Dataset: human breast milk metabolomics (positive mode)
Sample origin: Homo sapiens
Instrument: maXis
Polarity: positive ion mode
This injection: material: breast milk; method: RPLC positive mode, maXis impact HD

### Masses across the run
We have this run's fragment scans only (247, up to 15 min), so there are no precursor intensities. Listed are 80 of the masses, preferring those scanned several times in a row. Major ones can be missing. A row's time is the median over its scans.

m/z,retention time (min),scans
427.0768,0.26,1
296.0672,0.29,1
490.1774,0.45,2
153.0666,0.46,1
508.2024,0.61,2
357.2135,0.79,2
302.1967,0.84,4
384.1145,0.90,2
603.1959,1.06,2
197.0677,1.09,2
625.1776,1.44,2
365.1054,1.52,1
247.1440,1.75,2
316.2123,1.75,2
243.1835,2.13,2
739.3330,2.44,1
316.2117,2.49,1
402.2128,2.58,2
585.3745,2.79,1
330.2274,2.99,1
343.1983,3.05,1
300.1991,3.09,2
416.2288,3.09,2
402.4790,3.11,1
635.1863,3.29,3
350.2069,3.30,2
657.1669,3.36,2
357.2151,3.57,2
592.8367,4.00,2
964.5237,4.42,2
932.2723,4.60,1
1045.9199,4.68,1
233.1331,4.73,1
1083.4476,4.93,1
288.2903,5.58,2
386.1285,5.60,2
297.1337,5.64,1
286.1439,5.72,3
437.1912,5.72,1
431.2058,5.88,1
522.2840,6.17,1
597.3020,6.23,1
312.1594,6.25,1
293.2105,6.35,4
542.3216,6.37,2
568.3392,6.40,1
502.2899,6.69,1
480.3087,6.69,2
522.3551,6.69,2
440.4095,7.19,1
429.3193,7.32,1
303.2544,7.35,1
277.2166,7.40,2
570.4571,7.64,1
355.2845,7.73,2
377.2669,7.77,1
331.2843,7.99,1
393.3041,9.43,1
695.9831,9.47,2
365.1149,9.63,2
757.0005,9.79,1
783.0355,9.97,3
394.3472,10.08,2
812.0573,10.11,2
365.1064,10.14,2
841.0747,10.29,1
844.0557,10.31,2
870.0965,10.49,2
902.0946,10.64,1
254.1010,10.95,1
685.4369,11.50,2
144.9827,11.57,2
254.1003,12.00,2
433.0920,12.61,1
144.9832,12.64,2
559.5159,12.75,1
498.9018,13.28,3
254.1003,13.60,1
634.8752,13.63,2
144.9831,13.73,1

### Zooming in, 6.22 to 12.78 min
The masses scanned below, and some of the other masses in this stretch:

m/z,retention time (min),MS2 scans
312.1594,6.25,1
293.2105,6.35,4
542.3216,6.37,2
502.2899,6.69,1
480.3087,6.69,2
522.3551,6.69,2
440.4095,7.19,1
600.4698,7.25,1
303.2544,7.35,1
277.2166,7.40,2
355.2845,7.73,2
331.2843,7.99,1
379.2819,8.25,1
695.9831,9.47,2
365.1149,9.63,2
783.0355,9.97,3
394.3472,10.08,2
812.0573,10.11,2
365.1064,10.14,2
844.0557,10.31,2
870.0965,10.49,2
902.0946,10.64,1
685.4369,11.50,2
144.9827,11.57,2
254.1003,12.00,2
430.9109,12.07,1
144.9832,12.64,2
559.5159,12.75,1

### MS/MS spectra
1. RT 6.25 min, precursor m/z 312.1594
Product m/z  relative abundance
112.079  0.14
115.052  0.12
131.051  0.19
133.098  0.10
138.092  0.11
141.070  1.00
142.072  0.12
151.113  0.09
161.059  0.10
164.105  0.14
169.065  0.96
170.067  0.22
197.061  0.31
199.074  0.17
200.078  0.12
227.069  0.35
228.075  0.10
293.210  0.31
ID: Assigned ions: 169.065 C12H9O+, 141.070 C11H9+. [M+H]+ of C19H21NO3; best candidate, uncertain: Piperettine, O=C(C=CC=CC=Cc1ccc2c(c1)OCO2)N1CCCCC1. Class: Benzodioxoles.
Chance of each structure for C19H21NO3 [M+H]+: Piperettine, O=C(C=CC=CC=Cc1ccc2c(c1)OCO2)N1CCCCC1 67%; not listed 33%

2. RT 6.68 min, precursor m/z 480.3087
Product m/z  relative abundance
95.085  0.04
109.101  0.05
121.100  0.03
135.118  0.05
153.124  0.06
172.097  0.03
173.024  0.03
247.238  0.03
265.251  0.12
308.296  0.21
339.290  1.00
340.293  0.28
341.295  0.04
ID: Fragments: 339.290 C21H39O3+, 308.296 C20H38NO+, 265.251 C18H33O+, 135.118 C10H15+, 109.101 C8H13+, 95.085 C7H11+. Fragments are those of a lysophosphatidylethanolamine. Mass fits LPE 18:1, C23H46NO7P, as [M+H]+.

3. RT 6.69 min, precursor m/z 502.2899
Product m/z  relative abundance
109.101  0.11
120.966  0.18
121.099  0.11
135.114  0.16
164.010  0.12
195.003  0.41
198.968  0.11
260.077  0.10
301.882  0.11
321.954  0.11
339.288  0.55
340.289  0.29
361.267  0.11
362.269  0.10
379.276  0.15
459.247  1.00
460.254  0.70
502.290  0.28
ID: Comes out with scan 2, and the two masses fit one molecule, C23H46NO7P, as [M+H]+ there and [M+Na]+ here. Assigned product ions: 459.247 C21H41NaO7P+, 195.003 C3H9NaO6P+. Likely the lipid LPE 18:1 (C23H46NO7P, [M+Na]+).

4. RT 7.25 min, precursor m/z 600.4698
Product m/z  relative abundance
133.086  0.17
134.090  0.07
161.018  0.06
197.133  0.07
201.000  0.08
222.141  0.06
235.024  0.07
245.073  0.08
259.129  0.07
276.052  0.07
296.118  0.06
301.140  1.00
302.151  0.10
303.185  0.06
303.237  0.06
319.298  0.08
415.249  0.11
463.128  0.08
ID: The ion is C30H66NO10+. A better scan would help confirm this.

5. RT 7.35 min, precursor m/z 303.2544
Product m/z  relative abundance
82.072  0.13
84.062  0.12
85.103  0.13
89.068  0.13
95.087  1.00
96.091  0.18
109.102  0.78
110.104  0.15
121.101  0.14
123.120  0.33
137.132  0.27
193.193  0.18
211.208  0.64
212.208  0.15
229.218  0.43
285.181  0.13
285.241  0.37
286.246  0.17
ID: Assigned ions: 211.208 C14H27O+, 109.102 C8H13+, 95.087 C7H11+. Ion C17H35O4+, likely [M+H]+ of C17H34O4; structure open.

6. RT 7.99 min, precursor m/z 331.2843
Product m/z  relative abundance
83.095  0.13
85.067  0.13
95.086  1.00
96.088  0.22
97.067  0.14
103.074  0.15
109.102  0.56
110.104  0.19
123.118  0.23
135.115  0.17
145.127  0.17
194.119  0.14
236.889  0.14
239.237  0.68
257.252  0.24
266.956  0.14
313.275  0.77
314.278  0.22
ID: Fragments: 313.275 C19H37O3+, 95.086 C7H11+. Tentatively the lipid MG 16:0 (C19H38O4, [M+H]+). Some main peaks are unassigned, so the spectrum may be mixed.

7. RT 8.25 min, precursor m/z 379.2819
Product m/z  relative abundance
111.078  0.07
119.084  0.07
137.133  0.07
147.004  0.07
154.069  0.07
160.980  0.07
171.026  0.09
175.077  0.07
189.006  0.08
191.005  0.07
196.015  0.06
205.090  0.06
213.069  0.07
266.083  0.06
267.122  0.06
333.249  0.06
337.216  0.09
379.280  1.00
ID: The ion is C21H40NaO4+. Another ion of the same compound would help confirm this.

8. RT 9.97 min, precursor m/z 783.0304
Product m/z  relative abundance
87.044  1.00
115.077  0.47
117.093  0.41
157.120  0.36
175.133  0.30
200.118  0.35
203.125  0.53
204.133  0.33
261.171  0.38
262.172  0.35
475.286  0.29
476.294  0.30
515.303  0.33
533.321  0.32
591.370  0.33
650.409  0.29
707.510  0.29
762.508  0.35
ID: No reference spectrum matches. No confident formula. Small ions: 115.077 C6H11O2+, 87.044 C4H7O2+.

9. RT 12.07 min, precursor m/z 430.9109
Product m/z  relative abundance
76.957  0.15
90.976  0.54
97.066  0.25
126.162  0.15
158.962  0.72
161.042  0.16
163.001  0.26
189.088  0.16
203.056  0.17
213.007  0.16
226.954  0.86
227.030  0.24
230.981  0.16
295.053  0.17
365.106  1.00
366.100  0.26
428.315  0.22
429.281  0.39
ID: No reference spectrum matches. No confident formula. Small ions: 97.066 C6H9O+.

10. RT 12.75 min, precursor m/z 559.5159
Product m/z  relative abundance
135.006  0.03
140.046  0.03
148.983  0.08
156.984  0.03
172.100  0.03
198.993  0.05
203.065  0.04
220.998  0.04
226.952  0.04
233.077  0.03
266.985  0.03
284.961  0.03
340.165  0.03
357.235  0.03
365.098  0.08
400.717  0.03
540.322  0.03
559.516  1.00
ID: Best ion formula, uncertain: C34H68N2NaO2+. Another ion of the same compound would help confirm this.

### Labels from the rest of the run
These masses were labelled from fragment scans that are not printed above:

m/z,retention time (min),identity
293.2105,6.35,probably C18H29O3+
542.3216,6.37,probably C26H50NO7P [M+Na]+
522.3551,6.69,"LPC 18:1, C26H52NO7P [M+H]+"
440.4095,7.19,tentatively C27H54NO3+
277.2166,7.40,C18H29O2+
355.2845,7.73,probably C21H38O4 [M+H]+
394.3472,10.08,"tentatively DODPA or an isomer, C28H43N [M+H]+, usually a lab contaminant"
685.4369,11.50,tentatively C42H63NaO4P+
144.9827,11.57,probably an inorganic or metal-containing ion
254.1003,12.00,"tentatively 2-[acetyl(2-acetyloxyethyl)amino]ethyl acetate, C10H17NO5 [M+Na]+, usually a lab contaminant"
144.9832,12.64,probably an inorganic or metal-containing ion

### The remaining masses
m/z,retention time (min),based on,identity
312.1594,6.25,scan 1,"tentatively Piperettine, C19H21NO3 [M+H]+"
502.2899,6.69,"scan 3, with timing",probably [M+Na]+ of the molecule that gives 480.3087 (LPE 18:1)
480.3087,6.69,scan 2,"LPE 18:1, C23H46NO7P [M+H]+"
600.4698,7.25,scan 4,probably C30H66NO10+
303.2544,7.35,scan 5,probably C17H34O4 [M+H]+
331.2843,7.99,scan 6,"tentatively MG 16:0, C19H38O4 [M+H]+ (the spectrum may be mixed)"
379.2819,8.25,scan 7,probably C21H40NaO4+
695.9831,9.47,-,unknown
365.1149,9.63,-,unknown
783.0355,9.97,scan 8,unknown
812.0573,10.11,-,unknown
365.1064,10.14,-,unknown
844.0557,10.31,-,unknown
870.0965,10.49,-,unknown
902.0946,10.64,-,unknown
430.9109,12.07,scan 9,unknown
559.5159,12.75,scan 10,tentatively C34H68N2NaO2+

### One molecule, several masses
- At 6.69 min, 2 masses probably come from one molecule, LPE 18:1 (C23H46NO7P): 480.3087 [M+H]+ and 502.2899 [M+Na]+.